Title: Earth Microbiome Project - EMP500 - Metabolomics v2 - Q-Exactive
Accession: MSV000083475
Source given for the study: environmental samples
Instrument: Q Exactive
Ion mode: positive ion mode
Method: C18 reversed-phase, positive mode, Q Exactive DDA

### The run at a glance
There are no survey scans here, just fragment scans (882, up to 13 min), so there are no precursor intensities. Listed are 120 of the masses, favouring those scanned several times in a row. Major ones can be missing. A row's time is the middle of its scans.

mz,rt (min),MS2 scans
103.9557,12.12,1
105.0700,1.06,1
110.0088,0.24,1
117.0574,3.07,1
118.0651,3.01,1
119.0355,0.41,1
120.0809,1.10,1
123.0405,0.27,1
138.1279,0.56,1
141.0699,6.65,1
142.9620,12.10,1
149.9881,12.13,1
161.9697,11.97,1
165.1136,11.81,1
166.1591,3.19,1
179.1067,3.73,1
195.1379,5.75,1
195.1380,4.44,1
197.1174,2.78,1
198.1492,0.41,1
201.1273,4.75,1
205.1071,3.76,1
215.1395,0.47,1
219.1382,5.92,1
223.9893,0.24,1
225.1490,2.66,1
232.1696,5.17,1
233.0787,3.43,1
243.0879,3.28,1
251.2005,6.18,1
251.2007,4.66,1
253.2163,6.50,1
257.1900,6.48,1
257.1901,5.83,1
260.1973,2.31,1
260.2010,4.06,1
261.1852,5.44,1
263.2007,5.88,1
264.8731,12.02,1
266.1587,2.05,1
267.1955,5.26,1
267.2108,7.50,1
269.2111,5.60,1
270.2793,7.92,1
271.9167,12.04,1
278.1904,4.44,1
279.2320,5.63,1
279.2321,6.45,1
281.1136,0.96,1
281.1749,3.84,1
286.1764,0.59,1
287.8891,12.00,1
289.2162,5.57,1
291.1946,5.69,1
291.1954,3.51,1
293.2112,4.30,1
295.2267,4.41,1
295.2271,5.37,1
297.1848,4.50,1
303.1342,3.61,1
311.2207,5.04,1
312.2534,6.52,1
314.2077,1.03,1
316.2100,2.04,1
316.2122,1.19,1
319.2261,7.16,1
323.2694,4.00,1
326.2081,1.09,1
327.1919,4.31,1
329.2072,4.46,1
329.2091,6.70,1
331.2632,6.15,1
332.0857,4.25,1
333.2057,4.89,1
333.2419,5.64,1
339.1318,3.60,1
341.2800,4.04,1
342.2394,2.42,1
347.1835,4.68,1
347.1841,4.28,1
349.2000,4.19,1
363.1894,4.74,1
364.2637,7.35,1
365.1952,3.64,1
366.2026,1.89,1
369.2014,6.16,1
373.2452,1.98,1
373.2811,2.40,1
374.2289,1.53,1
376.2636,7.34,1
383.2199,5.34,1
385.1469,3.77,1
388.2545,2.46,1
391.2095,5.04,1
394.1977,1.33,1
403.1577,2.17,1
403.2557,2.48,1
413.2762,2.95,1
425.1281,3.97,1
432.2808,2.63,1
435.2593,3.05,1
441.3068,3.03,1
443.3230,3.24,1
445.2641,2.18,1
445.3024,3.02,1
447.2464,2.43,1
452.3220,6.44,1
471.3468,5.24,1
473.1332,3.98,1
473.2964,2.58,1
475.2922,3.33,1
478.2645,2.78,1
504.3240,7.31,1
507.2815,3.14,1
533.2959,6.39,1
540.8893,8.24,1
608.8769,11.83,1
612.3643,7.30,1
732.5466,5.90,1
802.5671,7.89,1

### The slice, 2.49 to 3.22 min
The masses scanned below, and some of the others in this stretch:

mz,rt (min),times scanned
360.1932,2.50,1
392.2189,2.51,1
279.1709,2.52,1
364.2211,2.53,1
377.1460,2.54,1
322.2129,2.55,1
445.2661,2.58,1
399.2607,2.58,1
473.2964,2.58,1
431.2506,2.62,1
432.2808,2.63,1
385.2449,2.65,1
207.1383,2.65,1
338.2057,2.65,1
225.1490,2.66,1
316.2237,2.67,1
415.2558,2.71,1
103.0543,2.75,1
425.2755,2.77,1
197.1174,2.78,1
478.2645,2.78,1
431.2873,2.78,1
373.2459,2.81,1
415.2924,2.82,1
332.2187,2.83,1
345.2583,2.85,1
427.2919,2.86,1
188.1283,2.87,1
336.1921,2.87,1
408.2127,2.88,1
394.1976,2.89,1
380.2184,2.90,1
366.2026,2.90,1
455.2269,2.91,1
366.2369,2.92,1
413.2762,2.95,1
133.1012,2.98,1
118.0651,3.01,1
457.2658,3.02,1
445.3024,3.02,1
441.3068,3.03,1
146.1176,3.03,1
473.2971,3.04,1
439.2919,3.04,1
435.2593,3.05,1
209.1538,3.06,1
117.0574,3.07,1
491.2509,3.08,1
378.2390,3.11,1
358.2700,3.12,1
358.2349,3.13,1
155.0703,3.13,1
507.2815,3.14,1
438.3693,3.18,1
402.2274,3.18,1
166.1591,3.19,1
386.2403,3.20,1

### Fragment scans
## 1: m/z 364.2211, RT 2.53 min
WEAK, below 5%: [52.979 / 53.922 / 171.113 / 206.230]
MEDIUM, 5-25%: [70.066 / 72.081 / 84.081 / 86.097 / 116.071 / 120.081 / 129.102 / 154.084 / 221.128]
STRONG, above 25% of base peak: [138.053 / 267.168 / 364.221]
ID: Likely formula C17H31N3O4 ([M+Na]+, ion C17H31N3NaO4+). Confidence 0.95.
Ranked candidates for C17H31N3O4 [M+Na]+: Ile-Leu-Pro, CCC(C)C(N)C(=O)NC(CC(C)C)C(=O)N1CCCC1C(=O)O, p=6% | Ile-Ile-Pro, CCC(C)C(N)C(=O)NC(C(=O)N1CCCC1C(=O)O)C(C)CC, p=5% | none of these, p=89%
Peak formulas, by exact mass: 70.066 C4H8N+ | 72.081 C4H10N+ | 84.081 C5H10N+ | 86.097 C5H12N+ | 116.071 C5H10NO2+ | 120.081 C8H10N+ | 129.102 C6H13N2O+ | 138.053 C5H9NNaO2+ | 154.084 C6H13NNaO2+ | 171.113 C8H15N2O2+ | 221.128 C12H17N2O2+ | 267.168 C12H24N2NaO3+ (loss of C5H7NO) | 364.221 precursor

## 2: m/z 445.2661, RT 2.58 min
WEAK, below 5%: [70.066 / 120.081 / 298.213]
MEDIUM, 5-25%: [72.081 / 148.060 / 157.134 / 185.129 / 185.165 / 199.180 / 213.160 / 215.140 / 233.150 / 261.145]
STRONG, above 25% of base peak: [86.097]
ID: Likely formula C20H36N4O7 ([M+H]+, ion C20H37N4O7+). Confidence 0.98.
Peak formulas, by exact mass: 70.066 C4H8N+ | 72.081 C4H10N+ | 86.097 C5H12N+ | 120.081 C8H10N+ | 148.060 C5H10NO4+ | 157.134 C8H17N2O+ | 185.129 C9H17N2O2+ | 185.165 C10H21N2O+ | 199.180 C11H23N2O+ | 213.160 C11H21N2O2+ | 215.140 C10H19N2O3+ | 233.150 C10H21N2O4+ | 261.145 C11H21N2O5+ | 298.213 C15H28N3O3+

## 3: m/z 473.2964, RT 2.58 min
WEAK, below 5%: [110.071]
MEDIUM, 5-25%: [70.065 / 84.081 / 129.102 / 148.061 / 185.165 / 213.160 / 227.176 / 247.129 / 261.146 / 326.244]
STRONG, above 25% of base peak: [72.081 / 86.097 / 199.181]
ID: Likely formula C22H40N4O7 ([M+H]+, ion C22H41N4O7+). Confidence 0.97.
Peak formulas, by exact mass: 70.065 C4H8N+ | 72.081 C4H10N+ | 84.081 C5H10N+ | 86.097 C5H12N+ | 110.071 C5H8N3+ | 129.102 C6H13N2O+ | 148.061 C5H10NO4+ | 185.165 C10H21N2O+ | 199.181 C11H23N2O+ | 213.160 C11H21N2O2+ | 227.176 C12H23N2O2+ | 247.129 C10H19N2O5+ | 326.244 C17H32N3O3+

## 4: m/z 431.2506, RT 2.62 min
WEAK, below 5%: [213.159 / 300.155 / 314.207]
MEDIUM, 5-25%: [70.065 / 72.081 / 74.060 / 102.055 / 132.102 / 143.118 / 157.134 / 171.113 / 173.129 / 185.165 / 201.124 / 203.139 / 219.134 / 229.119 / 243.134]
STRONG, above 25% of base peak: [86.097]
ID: Tentatively CCC(C)C(N)C(=O)NC(C)C(=O)NC(C(=O)NC(CCC(=O)O)C(=O)O)C(C)C or a related isomer (C19H34N4O7, [M+H]+). Confidence 0.51.
Peak formulas, by exact mass: 70.065 C4H8N+ | 72.081 C4H10N+ | 74.060 C3H8NO+ | 86.097 C5H12N+ | 102.055 C4H8NO2+ | 132.102 C6H14NO2+ | 143.118 C7H15N2O+ | 157.134 C8H17N2O+ | 171.113 C8H15N2O2+ | 173.129 C8H17N2O2+ | 185.165 C10H21N2O+ | 201.124 C9H17N2O3+ | 203.139 C9H19N2O3+ | 213.159 C11H21N2O2+ | 219.134 C9H19N2O4+ | 229.119 C10H17N2O4+ | 243.134 C11H19N2O4+ | 300.155 C13H22N3O5+ | 314.207 C15H28N3O4+

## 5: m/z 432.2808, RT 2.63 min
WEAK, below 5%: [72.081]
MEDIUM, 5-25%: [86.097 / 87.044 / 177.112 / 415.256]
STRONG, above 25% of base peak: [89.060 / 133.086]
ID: [M+NH4]+ of C18H38O10, probably Nonaethylene glycol, OCCOCCOCCOCCOCCOCCOCCOCCOCCO. Confidence 0.87. Likely class: Organooxygen compounds.
Ranked candidates for C18H38O10 [M+NH4]+: Nonaethylene glycol, OCCOCCOCCOCCOCCOCCOCCOCCOCCO, p=87% | none of these, p=13%
Peak formulas, by exact mass: 87.044 C4H7O2+ | 89.060 C4H9O2+ (*CCOCCO) | 133.086 C6H13O3+ (*CCOCCOCCO) | 177.112 C8H17O4+ (*CCOCCOCCOCCO)

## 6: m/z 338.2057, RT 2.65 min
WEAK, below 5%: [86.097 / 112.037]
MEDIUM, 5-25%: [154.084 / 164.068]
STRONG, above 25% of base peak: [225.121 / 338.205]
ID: Likely formula C15H29N3O4 ([M+Na]+, ion C15H29N3NaO4+). Confidence 0.97.
Peak formulas, by exact mass: 86.097 C5H12N+ | 112.037 C3H7NNaO2+ | 154.084 C6H13NNaO2+ | 164.068 C7H11NNaO2+ | 225.121 C9H18N2NaO3+ | 338.205 precursor

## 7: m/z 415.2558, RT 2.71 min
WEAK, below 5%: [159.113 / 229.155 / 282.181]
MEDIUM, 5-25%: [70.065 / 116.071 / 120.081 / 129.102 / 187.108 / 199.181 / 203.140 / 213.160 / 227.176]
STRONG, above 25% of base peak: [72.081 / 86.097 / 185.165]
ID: Comes out with scan 5, and together they fit one molecule, C18H38O10, as [M+NH4]+ there and [M+H]+ here. From this scan alone: Likely formula C19H34N4O6 ([M+H]+, ion C19H35N4O6+). Confidence 0.97.
Peak formulas, by exact mass: 70.065 C4H8N+ | 72.081 C4H10N+ | 86.097 C5H12N+ | 116.071 C5H10NO2+ | 120.081 C8H10N+ | 129.102 C6H13N2O+ | 159.113 C7H15N2O2+ | 185.165 C10H21N2O+ | 187.108 C8H15N2O3+ | 199.181 C11H23N2O+ | 203.140 C9H19N2O3+ | 213.160 C11H21N2O2+ | 227.176 C12H23N2O2+ | 229.155 C11H21N2O3+ | 282.181 C14H24N3O3+

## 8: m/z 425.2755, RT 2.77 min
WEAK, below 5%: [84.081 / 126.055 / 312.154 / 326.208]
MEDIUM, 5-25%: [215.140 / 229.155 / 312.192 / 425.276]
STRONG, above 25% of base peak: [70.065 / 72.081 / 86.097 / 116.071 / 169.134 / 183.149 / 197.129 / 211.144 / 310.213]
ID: Likely formula C21H36N4O5 ([M+H]+, ion C21H37N4O5+). Confidence 1.00.
Ranked candidates for C21H36N4O5 [M+H]+: CC(C)CC(N)C(=O)N1CCCC1C(=O)NC(C(=O)N1CCCC1C(=O)O)C(C)C (in silico), p=11% | CCC(C)C(N)C(=O)N1CCCC1C(=O)NC(C(=O)N1CCCC1C(=O)O)C(C)C (in silico), p=3% | none of these, p=86%
Peak formulas, by exact mass: 70.065 C4H8N+ | 72.081 C4H10N+ | 84.081 C5H10N+ | 86.097 C5H12N+ | 116.071 C5H10NO2+ | 126.055 C6H8NO2+ | 169.134 C9H17N2O+ | 183.149 C10H19N2O+ | 197.129 C10H17N2O2+ | 211.144 C11H19N2O2+ | 215.140 C10H19N2O3+ | 229.155 C11H21N2O3+ | 310.213 C16H28N3O3+ | 312.192 C15H26N3O4+ | 326.208 C16H28N3O4+ (loss of C5H9NO) | 425.276 precursor

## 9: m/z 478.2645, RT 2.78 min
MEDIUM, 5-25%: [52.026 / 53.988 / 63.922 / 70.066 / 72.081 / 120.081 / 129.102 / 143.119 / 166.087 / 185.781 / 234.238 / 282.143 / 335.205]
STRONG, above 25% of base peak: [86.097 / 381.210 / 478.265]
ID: Likely formula C21H37N5O6 ([M+Na]+, ion C21H37N5NaO6+). Another ion of the same compound would help confirm this. Confidence 0.70.
Peak formulas, by exact mass: 70.066 C4H8N+ | 72.081 C4H10N+ | 86.097 C5H12N+ | 120.081 C8H10N+ | 129.102 C6H13N2O+ | 143.119 C7H15N2O+ | 166.087 C9H12NO2+ | 282.143 C11H21N3NaO4+ | 335.205 C15H28N4NaO3+ | 381.210 C16H30N4NaO5+ (loss of C5H7NO) | 478.265 precursor

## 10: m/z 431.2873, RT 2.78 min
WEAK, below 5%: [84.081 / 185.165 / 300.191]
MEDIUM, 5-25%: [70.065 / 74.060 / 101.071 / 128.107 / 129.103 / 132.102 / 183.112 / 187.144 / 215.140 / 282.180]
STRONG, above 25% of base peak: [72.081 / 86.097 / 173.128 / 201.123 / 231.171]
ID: Likely formula C20H38N4O6 ([M+H]+, ion C20H39N4O6+). Confidence 0.97.
Peak formulas, by exact mass: 70.065 C4H8N+ | 72.081 C4H10N+ | 74.060 C3H8NO+ | 84.081 C5H10N+ | 86.097 C5H12N+ | 101.071 C4H9N2O+ | 128.107 C7H14NO+ | 129.103 C6H13N2O+ | 132.102 C6H14NO2+ | 173.128 C8H17N2O2+ | 183.112 C9H15N2O2+ | 185.165 C10H21N2O+ | 187.144 C9H19N2O2+ | 201.123 C9H17N2O3+ | 215.140 C10H19N2O3+ | 231.171 C11H23N2O3+ | 282.180 C14H24N3O3+ | 300.191 C14H26N3O4+

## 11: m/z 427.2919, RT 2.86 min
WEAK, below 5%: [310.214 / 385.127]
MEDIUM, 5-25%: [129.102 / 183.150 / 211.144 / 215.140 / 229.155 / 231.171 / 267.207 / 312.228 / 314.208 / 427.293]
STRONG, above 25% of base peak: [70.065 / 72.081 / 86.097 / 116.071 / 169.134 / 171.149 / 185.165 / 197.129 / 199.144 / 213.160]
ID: Likely formula C21H38N4O5 ([M+H]+, ion C21H39N4O5+). Confidence 0.99.
Ranked candidates for C21H38N4O5 [M+H]+: CC(C)CC(N)C(=O)NC(C(=O)NC(C(=O)N1CCCC1C(=O)O)C(C)C)C(C)C (in silico), p=5% | CCC(C)C(N)C(=O)NC(C(=O)NC(C(=O)N1CCCC1C(=O)O)C(C)C)C(C)C (in silico), p=5% | none of these, p=90%
Peak formulas, by exact mass: 70.065 C4H8N+ | 72.081 C4H10N+ | 86.097 C5H12N+ | 116.071 C5H10NO2+ | 129.102 C6H13N2O+ | 169.134 C9H17N2O+ | 171.149 C9H19N2O+ | 183.150 C10H19N2O+ | 185.165 C10H21N2O+ | 197.129 C10H17N2O2+ | 199.144 C10H19N2O2+ | 211.144 C11H19N2O2+ | 213.160 C11H21N2O2+ | 215.140 C10H19N2O3+ | 229.155 C11H21N2O3+ | 231.171 C11H23N2O3+ | 267.207 C15H27N2O2+ | 312.228 C16H30N3O3+ | 314.208 C15H28N3O4+ | 427.293 precursor

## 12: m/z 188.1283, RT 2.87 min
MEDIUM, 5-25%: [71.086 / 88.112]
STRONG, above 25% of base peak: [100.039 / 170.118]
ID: Likely formula C9H17NO3 ([M+H]+, ion C9H18NO3+). Confidence 0.98.
Ranked candidates for C9H17NO3 [M+H]+: 4-oxo-4-(pentylamino)butanoic acid, CCCCCNC(=O)CCC(=O)O, p=41% | none of these, p=59%
Peak formulas, by exact mass: 71.086 C5H11+ | 88.112 C5H14N+ | 100.039 C4H6NO2+ (loss of C5H12O) | 170.118 C9H16NO2+ (loss of H2O)

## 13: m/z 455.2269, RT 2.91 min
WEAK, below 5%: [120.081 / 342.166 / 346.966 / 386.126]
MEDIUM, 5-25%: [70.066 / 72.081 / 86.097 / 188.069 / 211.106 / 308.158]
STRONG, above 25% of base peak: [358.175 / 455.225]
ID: Likely formula C22H32N4O5 ([M+Na]+, ion C22H32N4NaO5+). Confidence 0.93.
Peak formulas, by exact mass: 70.066 C4H8N+ | 72.081 C4H10N+ | 86.097 C5H12N+ | 120.081 C8H10N+ | 188.069 C9H11NNaO2+ | 211.106 C8H16N2NaO3+ | 308.158 C13H23N3NaO4+ | 342.166 C16H23N4NaO3+• | 455.225 precursor

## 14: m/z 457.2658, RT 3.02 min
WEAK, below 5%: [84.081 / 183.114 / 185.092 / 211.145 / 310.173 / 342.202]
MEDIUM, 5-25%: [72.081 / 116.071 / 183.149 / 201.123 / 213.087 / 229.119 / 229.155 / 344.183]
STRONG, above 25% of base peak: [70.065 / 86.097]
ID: Likely formula C21H36N4O7 ([M+H]+, ion C21H37N4O7+). Confidence 0.98.
Peak formulas, by exact mass: 70.065 C4H8N+ | 72.081 C4H10N+ | 84.081 C5H10N+ | 86.097 C5H12N+ | 116.071 C5H10NO2+ | 183.114 C9H15N2O2+ | 183.149 C10H19N2O+ | 185.092 C8H13N2O3+ | 201.123 C9H17N2O3+ | 211.145 C11H19N2O2+ | 213.087 C9H13N2O4+ | 229.119 C10H17N2O4+ | 229.155 C11H21N2O3+ | 342.202 C16H28N3O5+ | 344.183 C15H26N3O6+

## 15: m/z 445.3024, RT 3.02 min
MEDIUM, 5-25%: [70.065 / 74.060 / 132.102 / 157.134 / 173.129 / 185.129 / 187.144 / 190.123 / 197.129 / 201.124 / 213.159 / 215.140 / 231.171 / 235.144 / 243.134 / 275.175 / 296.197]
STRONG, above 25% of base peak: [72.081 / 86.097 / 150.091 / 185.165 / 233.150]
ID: Likely formula C21H40N4O6 ([M+H]+, ion C21H41N4O6+). Confidence 0.94.
Peak formulas, by exact mass: 70.065 C4H8N+ | 72.081 C4H10N+ | 74.060 C3H8NO+ | 86.097 C5H12N+ | 132.102 C6H14NO2+ | 150.091 C9H12NO+ | 157.134 C8H17N2O+ | 173.129 C8H17N2O2+ | 185.129 C9H17N2O2+ | 185.165 C10H21N2O+ | 187.144 C9H19N2O2+ | 190.123 C12H16NO+ | 197.129 C10H17N2O2+ | 201.124 C9H17N2O3+ | 213.159 C11H21N2O2+ | 215.140 C10H19N2O3+ | 231.171 C11H23N2O3+ | 233.150 C10H21N2O4+ | 235.144 C13H19N2O2+ | 243.134 C11H19N2O4+ | 296.197 C15H26N3O3+

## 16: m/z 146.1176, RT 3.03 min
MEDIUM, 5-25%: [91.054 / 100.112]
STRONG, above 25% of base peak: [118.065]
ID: Composition C7H16NO2+; not identified further. Possibly formed in the source. Much of the strong signal is not assigned to this ion.

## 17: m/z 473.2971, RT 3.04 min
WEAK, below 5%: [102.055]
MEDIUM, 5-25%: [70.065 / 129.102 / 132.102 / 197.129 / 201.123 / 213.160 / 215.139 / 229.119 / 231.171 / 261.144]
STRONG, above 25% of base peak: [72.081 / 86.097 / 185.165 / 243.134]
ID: Likely formula C22H40N4O7 ([M+H]+, ion C22H41N4O7+). Confidence 0.99.
Peak formulas, by exact mass: 70.065 C4H8N+ | 72.081 C4H10N+ | 86.097 C5H12N+ | 102.055 C4H8NO2+ | 129.102 C6H13N2O+ | 132.102 C6H14NO2+ | 185.165 C10H21N2O+ | 197.129 C10H17N2O2+ | 201.123 C9H17N2O3+ | 213.160 C11H21N2O2+ | 215.139 C10H19N2O3+ | 229.119 C10H17N2O4+ | 231.171 C11H23N2O3+ | 243.134 C11H19N2O4+ | 261.144 C11H21N2O5+

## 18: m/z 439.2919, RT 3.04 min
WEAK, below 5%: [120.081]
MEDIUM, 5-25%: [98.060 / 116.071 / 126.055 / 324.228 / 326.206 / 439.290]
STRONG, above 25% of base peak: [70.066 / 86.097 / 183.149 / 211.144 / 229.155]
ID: Likely formula C22H38N4O5 ([M+H]+, ion C22H39N4O5+). Confidence 0.98. Likely class: Polypeptides.
Ranked candidates for C22H38N4O5 [M+H]+: CC(C)CC(N)C(=O)N1CCCC1C(=O)N1CCCC1C(=O)NC(CC(C)C)C(=O)O, p=4% | CCC(C)C(NC(=O)C1CCCN1C(=O)C1CCCN1C(=O)C(N)CC(C)C)C(=O)O (in silico), p=4% | CCC(C)C(N)C(=O)N1CCCC1C(=O)N1CCCC1C(=O)NC(C(=O)O)C(C)CC (in silico), p=3% | CCC(C)C(N)C(=O)N1CCCC1C(=O)N1CCCC1C(=O)NC(CC(C)C)C(=O)O (in silico), p=3% | none of these, p=86%
Peak formulas, by exact mass: 70.066 C4H8N+ | 86.097 C5H12N+ | 98.060 C5H8NO+ | 116.071 C5H10NO2+ | 120.081 C8H10N+ | 126.055 C6H8NO2+ | 183.149 C10H19N2O+ | 211.144 C11H19N2O2+ | 229.155 C11H21N2O3+ | 324.228 C17H30N3O3+ | 439.290 precursor

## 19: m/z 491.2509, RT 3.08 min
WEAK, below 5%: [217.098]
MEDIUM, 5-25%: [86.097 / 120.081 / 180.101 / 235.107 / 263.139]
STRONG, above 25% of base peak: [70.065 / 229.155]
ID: Composition C24H35N4O7+; not identified further. Confidence 1.00.
Peak formulas, by exact mass: 70.065 C4H8N+ | 86.097 C5H12N+ | 120.081 C8H10N+ | 180.101 C10H14NO2+ | 217.098 C12H13N2O2+ | 229.155 C11H21N2O3+ | 235.107 C12H15N2O3+ | 263.139 C14H19N2O3+

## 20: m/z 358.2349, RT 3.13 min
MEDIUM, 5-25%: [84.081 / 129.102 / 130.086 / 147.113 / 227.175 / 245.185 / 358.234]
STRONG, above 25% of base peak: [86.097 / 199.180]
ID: Likely formula C17H31N3O5 ([M+H]+, ion C17H32N3O5+). Confidence 0.93.
Peak formulas, by exact mass: 84.081 C5H10N+ | 86.097 C5H12N+ | 129.102 C6H13N2O+ | 130.086 C6H12NO2+ | 147.113 C6H15N2O2+ | 199.180 C11H23N2O+ | 227.175 C12H23N2O2+ | 245.185 C12H25N2O3+ | 358.234 precursor

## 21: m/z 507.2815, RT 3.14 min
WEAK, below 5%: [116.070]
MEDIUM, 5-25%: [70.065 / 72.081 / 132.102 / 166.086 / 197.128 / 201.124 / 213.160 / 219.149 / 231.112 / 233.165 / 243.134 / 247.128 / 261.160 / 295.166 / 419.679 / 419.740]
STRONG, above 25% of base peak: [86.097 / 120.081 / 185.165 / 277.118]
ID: Likely formula C25H38N4O7 ([M+H]+, ion C25H39N4O7+). Confidence 0.94. Likely class: Polypeptides.
Ranked candidates for C25H38N4O7 [M+H]+: CC(C)CC(N)C(=O)NC(Cc1ccccc1)C(=O)NC(CCC(=O)O)C(=O)NC(C(=O)O)C(C)C (in silico), p=12% | CCC(C)C(N)C(=O)NC(Cc1ccccc1)C(=O)NC(CCC(=O)O)C(=O)NC(C(=O)O)C(C)C (in silico), p=3% | none of these, p=85%
Peak formulas, by exact mass: 70.065 C4H8N+ | 72.081 C4H10N+ | 86.097 C5H12N+ | 116.070 C5H10NO2+ | 120.081 C8H10N+ | 132.102 C6H14NO2+ | 166.086 C9H12NO2+ | 185.165 C10H21N2O+ | 197.128 C10H17N2O2+ | 201.124 C9H17N2O3+ | 213.160 C11H21N2O2+ | 219.149 C13H19N2O+ | 233.165 C14H21N2O+ | 243.134 C11H19N2O4+ | 261.160 C15H21N2O2+ | 277.118 C14H17N2O4+ | 295.166 C15H23N2O4+

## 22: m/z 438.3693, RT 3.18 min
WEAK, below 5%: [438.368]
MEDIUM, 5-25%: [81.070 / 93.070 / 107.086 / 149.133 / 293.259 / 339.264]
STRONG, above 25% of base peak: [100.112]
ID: Ion formula probably C25H48N3O3+. Confidence 0.82.
Peak formulas, by exact mass: 81.070 C6H9+ | 93.070 C7H9+ | 100.112 C6H14N+ | 107.086 C8H11+ | 149.133 C11H17+ | 293.259 C18H33N2O+ | 339.264 C19H35N2O3+ (loss of C6H13N) | 438.368 precursor

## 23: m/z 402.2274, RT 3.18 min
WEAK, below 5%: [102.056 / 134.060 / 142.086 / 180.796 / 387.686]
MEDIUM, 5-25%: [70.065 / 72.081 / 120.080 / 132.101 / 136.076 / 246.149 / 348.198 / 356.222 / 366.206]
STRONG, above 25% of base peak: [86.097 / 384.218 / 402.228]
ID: Composition C23H32NO5+; not identified further. Confidence 0.99.
Ranked candidates for C23H31NO5 [M+H]+: C=CC1=CC2C3OC4(CCC(O4)C(C)CC(O)C3=O)CC(O)C3=NCCC32CC1, p=10% | CC1=CC(O)C2C=CCCC3OC3(C)C(=O)CC(=O)C23C(=O)NC(CC(C)C)C13 (in silico), p=3% | none of these, p=87%
Peak formulas, by exact mass: 70.065 C4H8N+ | 72.081 C4H10N+ | 86.097 C5H12N+ | 102.056 C4H8NO2+ | 120.080 C8H10N+ | 132.101 C6H14NO2+ | 134.060 C8H8NO+ | 136.076 C8H10NO+ | 142.086 C7H12NO2+ | 246.149 C15H20NO2+ | 356.222 C22H30NO3+ (loss of CH2O2) | 366.206 C23H28NO3+ (loss of 2 H2O) | 384.218 C23H30NO4+ (loss of H2O) | 402.228 precursor

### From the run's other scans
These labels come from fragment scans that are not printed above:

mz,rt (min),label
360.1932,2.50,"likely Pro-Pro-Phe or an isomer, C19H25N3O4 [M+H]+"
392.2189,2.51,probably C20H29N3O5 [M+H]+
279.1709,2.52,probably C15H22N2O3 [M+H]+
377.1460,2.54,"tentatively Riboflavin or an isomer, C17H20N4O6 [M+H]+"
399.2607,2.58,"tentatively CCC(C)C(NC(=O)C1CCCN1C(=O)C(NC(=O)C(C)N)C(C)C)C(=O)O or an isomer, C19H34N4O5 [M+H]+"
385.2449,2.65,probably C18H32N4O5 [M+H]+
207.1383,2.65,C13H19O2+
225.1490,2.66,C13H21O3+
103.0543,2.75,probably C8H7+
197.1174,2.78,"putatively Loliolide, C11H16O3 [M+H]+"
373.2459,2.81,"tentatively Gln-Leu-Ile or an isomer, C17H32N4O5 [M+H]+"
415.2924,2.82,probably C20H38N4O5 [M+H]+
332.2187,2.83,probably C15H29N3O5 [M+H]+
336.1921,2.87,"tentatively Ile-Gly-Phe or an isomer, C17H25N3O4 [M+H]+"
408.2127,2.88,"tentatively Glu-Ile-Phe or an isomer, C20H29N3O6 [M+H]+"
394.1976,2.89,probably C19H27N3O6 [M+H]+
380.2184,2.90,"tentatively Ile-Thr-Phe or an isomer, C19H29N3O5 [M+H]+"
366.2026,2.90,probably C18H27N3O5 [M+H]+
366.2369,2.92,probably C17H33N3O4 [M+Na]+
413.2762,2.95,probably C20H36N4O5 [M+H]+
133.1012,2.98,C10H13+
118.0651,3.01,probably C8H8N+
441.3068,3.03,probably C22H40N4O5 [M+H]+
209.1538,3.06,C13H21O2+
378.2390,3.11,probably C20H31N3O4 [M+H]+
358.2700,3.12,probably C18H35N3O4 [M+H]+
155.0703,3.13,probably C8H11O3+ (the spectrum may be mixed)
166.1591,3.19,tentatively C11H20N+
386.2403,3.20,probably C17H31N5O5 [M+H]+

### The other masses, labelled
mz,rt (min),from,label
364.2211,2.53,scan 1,probably C17H31N3O4 [M+Na]+
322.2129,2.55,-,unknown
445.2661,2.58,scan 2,probably C20H36N4O7 [M+H]+
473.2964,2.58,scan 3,probably C22H40N4O7 [M+H]+
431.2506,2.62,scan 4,"tentatively CCC(C)C(N)C(=O)NC(C)C(=O)NC(C(=O)NC(CCC(=O)O)C(=O)O)C(C)C or an isomer, C19H34N4O7 [M+H]+"
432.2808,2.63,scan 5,"likely Nonaethylene glycol, C18H38O10 [M+NH4]+, usually a lab contaminant"
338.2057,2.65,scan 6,probably C15H29N3O4 [M+Na]+
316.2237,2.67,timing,probably [M+H]+ of the molecule that gives 338.2057 (C15H29N3O4)
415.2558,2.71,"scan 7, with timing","probably C19H34N4O6 [M+H]+, though it may just be [M+H]+ of the molecule that gives 432.2808 (likely Nonaethylene glycol), usually a lab contaminant"
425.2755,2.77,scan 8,probably C21H36N4O5 [M+H]+
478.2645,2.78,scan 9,probably C21H37N5O6 [M+Na]+
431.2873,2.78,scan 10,probably C20H38N4O6 [M+H]+
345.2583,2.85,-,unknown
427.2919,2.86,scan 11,probably C21H38N4O5 [M+H]+
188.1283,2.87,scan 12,probably C9H17NO3 [M+H]+
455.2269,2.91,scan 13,probably C22H32N4O5 [M+Na]+
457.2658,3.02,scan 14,probably C21H36N4O7 [M+H]+
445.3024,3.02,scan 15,probably C21H40N4O6 [M+H]+
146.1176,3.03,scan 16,probably C7H16NO2+ (the spectrum may be mixed)
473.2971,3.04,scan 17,probably C22H40N4O7 [M+H]+
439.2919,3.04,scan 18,probably C22H38N4O5 [M+H]+
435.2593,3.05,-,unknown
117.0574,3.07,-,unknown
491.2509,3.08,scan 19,C24H35N4O7+
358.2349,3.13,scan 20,probably C17H31N3O5 [M+H]+
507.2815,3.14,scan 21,probably C25H38N4O7 [M+H]+
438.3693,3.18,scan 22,tentatively C25H48N3O3+
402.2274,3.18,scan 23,C23H32NO5+

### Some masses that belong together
- At 2.65 min, 2 masses probably come from one molecule, C15H29N3O4: 338.2057 [M+Na]+ and 316.2237 [M+H]+.